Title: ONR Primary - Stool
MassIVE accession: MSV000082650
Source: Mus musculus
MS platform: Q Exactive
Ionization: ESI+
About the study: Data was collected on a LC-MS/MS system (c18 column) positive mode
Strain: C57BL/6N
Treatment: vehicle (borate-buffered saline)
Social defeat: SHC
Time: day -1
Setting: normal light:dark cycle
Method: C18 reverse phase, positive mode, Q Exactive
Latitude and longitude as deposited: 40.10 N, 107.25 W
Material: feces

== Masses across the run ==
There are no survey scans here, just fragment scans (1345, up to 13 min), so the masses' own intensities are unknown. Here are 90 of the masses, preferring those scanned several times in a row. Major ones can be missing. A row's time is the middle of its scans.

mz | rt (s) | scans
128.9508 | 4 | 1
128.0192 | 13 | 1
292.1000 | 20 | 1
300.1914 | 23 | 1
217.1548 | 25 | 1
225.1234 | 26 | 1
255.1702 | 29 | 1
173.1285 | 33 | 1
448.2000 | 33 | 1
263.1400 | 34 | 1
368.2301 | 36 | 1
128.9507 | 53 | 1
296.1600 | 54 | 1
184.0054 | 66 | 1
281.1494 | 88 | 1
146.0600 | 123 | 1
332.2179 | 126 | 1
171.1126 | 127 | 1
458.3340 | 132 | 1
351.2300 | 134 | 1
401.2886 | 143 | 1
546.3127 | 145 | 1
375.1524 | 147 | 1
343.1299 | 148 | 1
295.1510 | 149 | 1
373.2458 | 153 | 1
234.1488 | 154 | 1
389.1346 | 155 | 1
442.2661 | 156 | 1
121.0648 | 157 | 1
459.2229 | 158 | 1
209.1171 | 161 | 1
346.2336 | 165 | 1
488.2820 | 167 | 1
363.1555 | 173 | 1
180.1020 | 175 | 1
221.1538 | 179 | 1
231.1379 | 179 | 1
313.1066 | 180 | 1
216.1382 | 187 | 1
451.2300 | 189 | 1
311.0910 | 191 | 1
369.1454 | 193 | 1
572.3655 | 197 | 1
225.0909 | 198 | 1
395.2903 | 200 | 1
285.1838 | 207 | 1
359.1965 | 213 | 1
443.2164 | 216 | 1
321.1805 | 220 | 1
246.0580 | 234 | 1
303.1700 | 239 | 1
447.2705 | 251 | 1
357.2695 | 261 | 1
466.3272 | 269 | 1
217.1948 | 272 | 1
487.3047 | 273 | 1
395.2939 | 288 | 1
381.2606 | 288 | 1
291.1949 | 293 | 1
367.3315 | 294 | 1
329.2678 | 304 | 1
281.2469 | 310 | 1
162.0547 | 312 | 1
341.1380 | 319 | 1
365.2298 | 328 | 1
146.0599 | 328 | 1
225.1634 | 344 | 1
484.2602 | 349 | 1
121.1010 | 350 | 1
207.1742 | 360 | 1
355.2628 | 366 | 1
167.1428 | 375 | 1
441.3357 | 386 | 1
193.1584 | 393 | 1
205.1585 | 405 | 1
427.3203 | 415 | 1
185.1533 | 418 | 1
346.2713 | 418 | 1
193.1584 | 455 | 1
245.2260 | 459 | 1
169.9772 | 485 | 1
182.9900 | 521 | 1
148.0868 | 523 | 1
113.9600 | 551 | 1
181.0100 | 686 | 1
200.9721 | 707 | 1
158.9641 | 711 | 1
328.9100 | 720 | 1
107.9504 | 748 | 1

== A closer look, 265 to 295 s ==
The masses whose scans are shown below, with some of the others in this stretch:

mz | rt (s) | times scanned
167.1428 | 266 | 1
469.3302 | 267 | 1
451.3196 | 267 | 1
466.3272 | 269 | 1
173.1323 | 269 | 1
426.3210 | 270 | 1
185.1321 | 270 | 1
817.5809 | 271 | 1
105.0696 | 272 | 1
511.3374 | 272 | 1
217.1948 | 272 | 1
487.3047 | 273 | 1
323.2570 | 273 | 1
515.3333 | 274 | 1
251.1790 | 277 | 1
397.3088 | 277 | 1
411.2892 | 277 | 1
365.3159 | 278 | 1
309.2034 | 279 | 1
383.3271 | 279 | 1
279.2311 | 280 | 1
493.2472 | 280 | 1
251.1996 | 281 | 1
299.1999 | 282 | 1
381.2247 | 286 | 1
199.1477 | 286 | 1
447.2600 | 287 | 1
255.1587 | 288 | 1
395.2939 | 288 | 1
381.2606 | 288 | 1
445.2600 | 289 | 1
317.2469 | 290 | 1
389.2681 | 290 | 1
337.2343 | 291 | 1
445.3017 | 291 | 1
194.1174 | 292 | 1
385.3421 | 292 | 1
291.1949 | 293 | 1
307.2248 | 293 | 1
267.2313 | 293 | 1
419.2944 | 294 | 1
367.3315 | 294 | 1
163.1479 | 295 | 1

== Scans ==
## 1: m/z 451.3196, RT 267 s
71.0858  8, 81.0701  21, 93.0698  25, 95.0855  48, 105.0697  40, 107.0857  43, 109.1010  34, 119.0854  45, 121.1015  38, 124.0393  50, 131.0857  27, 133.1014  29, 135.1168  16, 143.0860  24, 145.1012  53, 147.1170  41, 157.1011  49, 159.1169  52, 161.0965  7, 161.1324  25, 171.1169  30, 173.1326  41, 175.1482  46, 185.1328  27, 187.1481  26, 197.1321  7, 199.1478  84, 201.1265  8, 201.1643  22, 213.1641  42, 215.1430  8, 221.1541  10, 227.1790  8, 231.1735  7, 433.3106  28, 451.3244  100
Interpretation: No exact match. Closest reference: Betulonic acid, C=C(C)C1CCC2(C(=O)O)CCC3(C)C(CCC4C5(C)CCC(=O)C(C)(C)C5CCC43C)C12 ([M+H]+ 455.3520), shifted by -4.0313 (-H4). (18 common, 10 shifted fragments) Formula C30H42O3, [M+H]+. The formula is firmer than the structure.
Peaks:
- 81.0701: C6H9+
- 93.0698: C7H9+
- 95.0855: C7H11+
- 105.0697: C8H9+
- 107.0857: C8H11+
- 109.1010: C8H13+
- 119.0854: C9H11+
- 121.1015: C9H13+
- 131.0857: C10H11+
- 133.1014: C10H13+
- 135.1168: C10H15+
- 143.0860: C11H11+
- 145.1012: C11H13+
- 147.1170: C11H15+
- 157.1011: C12H13+
- 159.1169: C12H15+
- 161.1324: C12H17+
- 171.1169: C13H15+
- 173.1326: C13H17+
- 175.1482: C13H19+
- 185.1328: C14H17+
- 187.1481: C14H19+
- 197.1321: C15H17+
- 199.1478: C15H19+
- 201.1643: C15H21+
- 213.1641: C16H21+
- 433.3106: C30H41O2+ loss of H2O
- 451.3244: C30H43O3+ precursor

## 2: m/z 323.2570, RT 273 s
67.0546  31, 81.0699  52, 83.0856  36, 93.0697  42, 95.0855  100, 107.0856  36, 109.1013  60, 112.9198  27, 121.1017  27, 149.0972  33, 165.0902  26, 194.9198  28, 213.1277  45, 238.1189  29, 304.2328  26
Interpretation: Ion formula C20H35O3+; adduct and structure open. (p = 0.96).
Peaks:
- 67.0546: C5H7+
- 81.0699: C6H9+
- 83.0856: C6H11+
- 93.0697: C7H9+
- 95.0855: C7H11+
- 107.0856: C8H11+
- 109.1013: C8H13+
- 121.1017: C9H13+
- 165.0902: C10H13O2+ loss of C10H22O

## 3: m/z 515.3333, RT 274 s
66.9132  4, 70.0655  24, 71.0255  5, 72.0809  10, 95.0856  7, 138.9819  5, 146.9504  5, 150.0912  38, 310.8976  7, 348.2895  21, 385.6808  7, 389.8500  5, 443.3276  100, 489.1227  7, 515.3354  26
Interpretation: By mass alone: 150.0912 C9H12NO+, 95.0856 C7H11+, 72.0809 C4H10N+, 70.0655 C4H8N+. Often a marker: 70.0655 (proline immonium); isomers are possible.

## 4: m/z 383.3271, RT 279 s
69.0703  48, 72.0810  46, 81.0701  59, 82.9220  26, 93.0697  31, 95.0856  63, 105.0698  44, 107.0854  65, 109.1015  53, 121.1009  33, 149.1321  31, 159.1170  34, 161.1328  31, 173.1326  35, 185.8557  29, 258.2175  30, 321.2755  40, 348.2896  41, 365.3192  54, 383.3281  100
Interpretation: Best ion formula, uncertain: C22H43N2O3+. A better scan would help confirm this. (p = 0.81).
Peaks:
- 69.0703: C5H9+
- 72.0810: C4H10N+
- 81.0701: C6H9+
- 93.0697: C7H9+
- 95.0856: C7H11+
- 105.0698: C8H9+
- 107.0854: C8H11+
- 109.1015: C8H13+
- 121.1009: C9H13+
- 149.1321: C11H17+
- 159.1170: C12H15+
- 161.1328: C12H17+
- 173.1326: C13H17+
- 348.2896: C22H38NO2+ loss of H2O + NH3
- 383.3281: C22H43N2O3+ precursor

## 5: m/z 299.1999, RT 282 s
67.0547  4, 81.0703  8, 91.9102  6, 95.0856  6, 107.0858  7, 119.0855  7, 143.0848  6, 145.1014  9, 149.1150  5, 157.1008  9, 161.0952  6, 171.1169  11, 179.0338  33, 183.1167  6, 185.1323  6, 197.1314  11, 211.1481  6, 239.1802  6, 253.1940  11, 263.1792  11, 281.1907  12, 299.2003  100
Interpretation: Ion formula C20H27O2+; adduct and structure open. (p = 0.98).
Peaks:
- 67.0547: C5H7+
- 81.0703: C6H9+
- 95.0856: C7H11+
- 107.0858: C8H11+ loss of C12H16O2
- 119.0855: C9H11+ loss of C11H16O2
- 143.0848: C11H11+ loss of C9H16O2
- 145.1014: C11H13+ loss of C9H14O2
- 157.1008: C12H13+ loss of C8H14O2
- 161.0952: C11H13O+ loss of C9H14O
- 171.1169: C13H15+ loss of C7H12O2
- 183.1167: C14H15+ loss of C6H12O2
- 185.1323: C14H17+ loss of C6H10O2
- 211.1481: C16H19+ loss of C4H8O2
- 239.1802: C18H23+ loss of C2H4O2
- 263.1792: C20H23+ loss of 2 H2O
- 281.1907: C20H25O+ loss of H2O
- 299.2003: C20H27O2+ precursor

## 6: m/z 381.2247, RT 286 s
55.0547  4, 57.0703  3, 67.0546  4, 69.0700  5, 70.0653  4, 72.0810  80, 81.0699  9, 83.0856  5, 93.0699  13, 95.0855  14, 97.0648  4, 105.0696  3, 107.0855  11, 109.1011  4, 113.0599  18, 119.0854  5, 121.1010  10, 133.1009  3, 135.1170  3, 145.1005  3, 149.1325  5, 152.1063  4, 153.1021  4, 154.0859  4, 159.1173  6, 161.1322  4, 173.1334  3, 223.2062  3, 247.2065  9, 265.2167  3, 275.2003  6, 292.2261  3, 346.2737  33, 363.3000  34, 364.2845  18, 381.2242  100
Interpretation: By mass alone: 161.1322 C12H17+, 159.1173 C12H15+, 149.1325 C11H17+, 121.1010 C9H13+, 119.0854 C9H11+, 113.0599 C6H9O2+, 107.0855 C8H11+, 97.0648 C6H9O+, 95.0855 C7H11+, 93.0699 C7H9+, 83.0856 C6H11+, 81.0699 C6H9+, 72.0810 C4H10N+, 69.0700 C5H9+, 55.0547 C4H7+.

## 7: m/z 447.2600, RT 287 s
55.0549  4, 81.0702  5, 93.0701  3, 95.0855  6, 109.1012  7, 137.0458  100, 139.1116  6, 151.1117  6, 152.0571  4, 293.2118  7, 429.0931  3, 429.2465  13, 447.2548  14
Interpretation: Tentative formulas, best first: C23H35N4O5+ 0.56. The first would be C23H34N4O5 as [M+H]+. Under C23H35N4O5+: assigned product ions: 293.2118 C18H29O3+, 151.1117 C10H15O+, 139.1116 C9H15O+, 137.0458 C5H5N4O+, 109.1012 C8H13+, 95.0855 C7H11+, 81.0702 C6H9+.

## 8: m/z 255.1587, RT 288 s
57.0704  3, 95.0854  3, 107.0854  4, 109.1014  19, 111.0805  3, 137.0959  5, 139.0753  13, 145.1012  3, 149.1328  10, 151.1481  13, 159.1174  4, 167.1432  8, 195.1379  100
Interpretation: C14H23O4+; most likely C14H22O4 as [M+H]+. No structure assigned. (p = 0.89).
Peaks:
- 107.0854: C8H11+ loss of C6H12O4
- 109.1014: C8H13+ loss of C6H10O4
- 137.0959: C9H13O+ loss of C5H10O3
- 139.0753: C8H11O2+ loss of C6H12O2
- 149.1328: C11H17+ loss of C3H6O4
- 151.1481: C11H19+ loss of C3H4O4
- 167.1432: C11H19O+ loss of C3H4O3
- 195.1379: C12H19O2+ loss of C2H4O2

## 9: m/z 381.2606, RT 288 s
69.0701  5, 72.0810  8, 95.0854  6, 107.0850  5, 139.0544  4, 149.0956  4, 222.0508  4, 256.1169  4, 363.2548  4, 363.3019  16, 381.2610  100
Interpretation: Best ion formula, uncertain: C20H38NaO5+. A better scan would help confirm this.

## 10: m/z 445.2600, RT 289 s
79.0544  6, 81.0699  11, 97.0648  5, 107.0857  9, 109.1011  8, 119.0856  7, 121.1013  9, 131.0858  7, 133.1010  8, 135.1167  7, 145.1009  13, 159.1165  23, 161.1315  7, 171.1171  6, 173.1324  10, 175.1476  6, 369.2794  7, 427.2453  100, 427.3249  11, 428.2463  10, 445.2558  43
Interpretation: By mass alone: 173.1324 C13H17+, 171.1171 C13H15+, 159.1165 C12H15+, 145.1009 C11H13+, 135.1167 C10H15+, 133.1010 C10H13+, 131.0858 C10H11+, 121.1013 C9H13+, 119.0856 C9H11+, 109.1011 C8H13+, 107.0857 C8H11+, 97.0648 C6H9O+, 81.0699 C6H9+, 79.0544 C6H7+.

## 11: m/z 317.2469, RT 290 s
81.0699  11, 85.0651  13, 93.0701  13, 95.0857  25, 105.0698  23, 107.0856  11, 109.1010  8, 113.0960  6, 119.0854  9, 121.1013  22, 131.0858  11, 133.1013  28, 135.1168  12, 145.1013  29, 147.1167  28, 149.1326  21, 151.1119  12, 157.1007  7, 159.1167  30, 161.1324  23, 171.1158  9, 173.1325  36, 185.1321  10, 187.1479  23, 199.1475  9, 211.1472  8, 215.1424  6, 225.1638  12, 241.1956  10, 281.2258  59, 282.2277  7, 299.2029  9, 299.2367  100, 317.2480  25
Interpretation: Tentative: pregnenolone (C21H32O2, [M+H]+), CC(=O)C1CCC2C3CC=C4CC(O)CCC4(C)C3CCC12C, or a close isomer.
Peaks:
- 81.0699: C6H9+
- 85.0651: C5H9O+
- 93.0701: C7H9+
- 95.0857: C7H11+
- 105.0698: C8H9+
- 107.0856: C8H11+
- 109.1010: C8H13+
- 119.0854: C9H11+ loss of C12H22O2
- 121.1013: C9H13+ loss of C12H20O2
- 131.0858: C10H11+ loss of C11H22O2
- 133.1013: C10H13+ loss of C11H20O2
- 135.1168: C10H15+ loss of C11H18O2
- 145.1013: C11H13+ loss of C10H20O2
- 147.1167: C11H15+ loss of C10H18O2
- 149.1326: C11H17+ loss of C10H16O2
- 151.1119: C10H15O+ loss of C11H18O
- 157.1007: C12H13+ loss of C9H20O2
- 159.1167: C12H15+ loss of C9H18O2
- 161.1324: C12H17+ loss of C9H16O2
- 173.1325: C13H17+ loss of C8H16O2
- 185.1321: C14H17+ loss of C7H16O2
- 187.1479: C14H19+ loss of C7H14O2
- 199.1475: C15H19+ loss of C6H14O2
- 241.1956: C18H25+ loss of C3H8O2
- 281.2258: C21H29+ loss of 2 H2O
- 299.2367: C21H31O+ loss of H2O
- 317.2480: C21H33O2+ precursor

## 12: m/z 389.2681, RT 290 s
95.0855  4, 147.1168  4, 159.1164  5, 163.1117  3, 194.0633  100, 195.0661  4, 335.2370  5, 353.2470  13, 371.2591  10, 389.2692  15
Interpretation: C24H37O4+; most likely C24H36O4 as [M+H]+. No structure assigned. Much of the strong signal is not assigned to this ion.

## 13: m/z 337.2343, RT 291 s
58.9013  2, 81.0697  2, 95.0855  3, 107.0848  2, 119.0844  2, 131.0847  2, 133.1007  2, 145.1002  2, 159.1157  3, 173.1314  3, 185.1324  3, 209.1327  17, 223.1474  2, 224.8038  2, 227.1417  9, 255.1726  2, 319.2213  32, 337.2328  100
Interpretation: By mass alone: 133.1007 C10H13+, 95.0855 C7H11+, 81.0697 C6H9+.

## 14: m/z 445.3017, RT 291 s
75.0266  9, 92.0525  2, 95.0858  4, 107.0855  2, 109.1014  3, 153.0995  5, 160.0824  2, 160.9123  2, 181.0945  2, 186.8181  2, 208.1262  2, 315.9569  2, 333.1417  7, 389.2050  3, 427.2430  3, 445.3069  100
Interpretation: By mass alone: 109.1014 C8H13+, 107.0855 C8H11+, 95.0858 C7H11+.

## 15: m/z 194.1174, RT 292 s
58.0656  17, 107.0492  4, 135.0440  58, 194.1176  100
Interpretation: [M]+ of C11H16NO2; best candidate, uncertain: (4-carboxyphenyl)methyl-trimethylazanium, C[N+](C)(C)Cc1ccc(C(=O)O)cc1. (p = 0.57).
Possible structures for C11H16NO2 [M]+ (probability):
- 57% (4-carboxyphenyl)methyl-trimethylazanium, C[N+](C)(C)Cc1ccc(C(=O)O)cc1
- 6% (3-carboxyphenyl)methyl-trimethylazanium, C[N+](C)(C)Cc1cccc(C(=O)O)c1
- 37% none of these
Peaks:
- 58.0656: C3H8N+ loss of C8H8O2
- 107.0492: C7H7O+ loss of C4H9NO
- 135.0440: C8H7O2+ loss of C3H9N
- 194.1176: C11H16NO2+ precursor

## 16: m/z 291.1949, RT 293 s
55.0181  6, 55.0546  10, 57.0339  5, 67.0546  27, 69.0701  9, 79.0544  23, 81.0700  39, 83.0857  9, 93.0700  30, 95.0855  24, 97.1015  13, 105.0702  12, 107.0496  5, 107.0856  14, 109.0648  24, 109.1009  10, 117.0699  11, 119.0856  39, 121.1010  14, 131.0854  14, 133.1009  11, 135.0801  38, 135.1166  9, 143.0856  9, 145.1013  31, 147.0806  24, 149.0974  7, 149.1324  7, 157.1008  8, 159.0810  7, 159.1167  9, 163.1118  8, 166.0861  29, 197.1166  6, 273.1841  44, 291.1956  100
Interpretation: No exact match. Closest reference: FA 18:4;O ([M+H-H2O]+ 275.2006), shifted by +15.9949 (+O). (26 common, 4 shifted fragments) Ion formula C18H27O3+. Treat the relationship as a lead only.
Peaks:
- 55.0181: C3H3O+
- 55.0546: C4H7+
- 57.0339: C3H5O+
- 67.0546: C5H7+
- 69.0701: C5H9+
- 79.0544: C6H7+
- 81.0700: C6H9+
- 83.0857: C6H11+
- 93.0700: C7H9+ loss of C11H18O3
- 95.0855: C7H11+ loss of C11H16O3
- 97.1015: C7H13+ loss of C11H14O3
- 105.0702: C8H9+ loss of C10H18O3
- 107.0496: C7H7O+ loss of C11H20O2
- 107.0856: C8H11+ loss of C10H16O3
- 109.0648: C7H9O+ loss of C11H18O2
- 109.1009: C8H13+ loss of C10H14O3
- 117.0699: C9H9+ loss of C9H18O3
- 119.0856: C9H11+ loss of C9H16O3
- 121.1010: C9H13+ loss of C9H14O3
- 131.0854: C10H11+ loss of C8H16O3
- 133.1009: C10H13+ loss of C8H14O3
- 135.0801: C9H11O+ loss of C9H16O2
- 135.1166: C10H15+ loss of C8H12O3
- 143.0856: C11H11+ loss of C7H16O3
- 145.1013: C11H13+ loss of C7H14O3
- 147.0806: C10H11O+ loss of C8H16O2
- 157.1008: C12H13+ loss of C6H14O3
- 159.0810: C11H11O+ loss of C7H16O2
- 159.1167: C12H15+ loss of C6H12O3
- 163.1118: C11H15O+ loss of C7H12O2
- 273.1841: C18H25O2+ loss of H2O
- 291.1956: C18H27O3+ precursor

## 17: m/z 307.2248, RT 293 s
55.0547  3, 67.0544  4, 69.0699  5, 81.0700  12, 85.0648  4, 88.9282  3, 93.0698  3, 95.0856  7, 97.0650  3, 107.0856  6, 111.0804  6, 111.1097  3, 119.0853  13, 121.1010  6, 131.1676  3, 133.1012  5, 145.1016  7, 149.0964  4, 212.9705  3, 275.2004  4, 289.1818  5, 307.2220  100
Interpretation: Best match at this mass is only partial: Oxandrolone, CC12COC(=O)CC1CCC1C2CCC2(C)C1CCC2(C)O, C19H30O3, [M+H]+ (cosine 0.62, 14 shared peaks). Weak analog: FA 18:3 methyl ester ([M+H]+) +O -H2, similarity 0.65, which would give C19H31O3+. By mass alone: 121.1010 C9H13+, 119.0853 C9H11+, 111.0804 C7H11O+, 107.0856 C8H11+, 97.0650 C6H9O+, 95.0856 C7H11+, 93.0698 C7H9+, 85.0648 C5H9O+, 81.0700 C6H9+, 69.0699 C5H9+, 67.0544 C5H7+, 55.0547 C4H7+.

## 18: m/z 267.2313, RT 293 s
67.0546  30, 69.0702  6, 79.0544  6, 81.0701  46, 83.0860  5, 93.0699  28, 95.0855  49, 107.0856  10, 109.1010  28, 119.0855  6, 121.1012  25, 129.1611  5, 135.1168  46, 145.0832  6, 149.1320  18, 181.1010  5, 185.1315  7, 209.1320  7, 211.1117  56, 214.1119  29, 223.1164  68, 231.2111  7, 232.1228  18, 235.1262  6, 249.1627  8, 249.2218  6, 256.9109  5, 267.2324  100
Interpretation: Ion formula C17H31O2+; adduct and structure open. (p = 0.99).
Peaks:
- 67.0546: C5H7+
- 69.0702: C5H9+ loss of C12H22O2
- 79.0544: C6H7+ loss of C11H24O2
- 81.0701: C6H9+ loss of C11H22O2
- 83.0860: C6H11+ loss of C11H20O2
- 93.0699: C7H9+ loss of C10H22O2
- 95.0855: C7H11+ loss of C10H20O2
- 107.0856: C8H11+ loss of C9H20O2
- 109.1010: C8H13+ loss of C9H18O2
- 119.0855: C9H11+
- 121.1012: C9H13+ loss of C8H18O2
- 135.1168: C10H15+ loss of C7H16O2
- 149.1320: C11H17+ loss of C6H14O2
- 231.2111: C17H27+ loss of 2 H2O
- 249.2218: C17H29O+ loss of H2O
- 267.2324: C17H31O2+ precursor

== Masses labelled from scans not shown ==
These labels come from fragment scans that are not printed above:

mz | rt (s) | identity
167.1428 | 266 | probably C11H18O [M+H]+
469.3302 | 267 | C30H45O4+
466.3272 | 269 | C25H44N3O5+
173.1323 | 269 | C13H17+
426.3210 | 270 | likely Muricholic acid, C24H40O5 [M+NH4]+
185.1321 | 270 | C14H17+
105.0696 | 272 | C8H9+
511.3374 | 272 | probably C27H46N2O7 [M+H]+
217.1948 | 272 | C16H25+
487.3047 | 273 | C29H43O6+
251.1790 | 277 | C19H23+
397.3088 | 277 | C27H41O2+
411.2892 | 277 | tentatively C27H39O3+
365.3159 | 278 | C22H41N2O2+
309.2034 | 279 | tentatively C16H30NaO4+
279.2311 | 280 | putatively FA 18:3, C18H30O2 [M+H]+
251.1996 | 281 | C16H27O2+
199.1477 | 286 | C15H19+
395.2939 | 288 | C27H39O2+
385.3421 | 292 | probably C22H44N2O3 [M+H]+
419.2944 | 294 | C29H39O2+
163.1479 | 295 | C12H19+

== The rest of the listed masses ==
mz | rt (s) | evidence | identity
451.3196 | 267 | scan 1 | probably C30H42O3 [M+H]+
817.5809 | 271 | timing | probably [2M+H]+ of the molecule that gives 426.3210 (likely Muricholic acid)
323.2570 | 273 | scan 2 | C20H35O3+
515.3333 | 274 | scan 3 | unknown
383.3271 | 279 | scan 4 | tentatively C22H43N2O3+
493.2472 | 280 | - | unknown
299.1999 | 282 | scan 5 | C20H27O2+
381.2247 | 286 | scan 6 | unknown
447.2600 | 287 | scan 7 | unknown
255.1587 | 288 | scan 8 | probably C14H22O4 [M+H]+
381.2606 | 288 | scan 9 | tentatively C20H38NaO5+
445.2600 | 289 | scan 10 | unknown
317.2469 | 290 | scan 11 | tentatively pregnenolone or an isomer, C21H32O2 [M+H]+
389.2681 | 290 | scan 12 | probably C24H36O4 [M+H]+ (the spectrum may be mixed)
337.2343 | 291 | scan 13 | unknown
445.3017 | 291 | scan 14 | unknown
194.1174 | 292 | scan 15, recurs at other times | tentatively (4-carboxyphenyl)methyl-trimethylazanium, C11H16NO2 [M]+, usually a lab contaminant (perhaps background, or a peak's tail)
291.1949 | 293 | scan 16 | C18H27O3+
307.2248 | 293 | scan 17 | unknown
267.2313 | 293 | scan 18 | C17H31O2+
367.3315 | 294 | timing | probably [M+H-H2O]+ of the molecule that gives 385.3421 (C22H44N2O3)

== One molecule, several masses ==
- At 270 s, 2 masses probably come from one molecule, likely Muricholic acid (C24H40O5): 426.3210 [M+NH4]+ and 817.5809 [2M+H]+.
- At 292 s, 2 masses probably come from one molecule, C22H44N2O3: 385.3421 [M+H]+ and 367.3315 [M+H-H2O]+.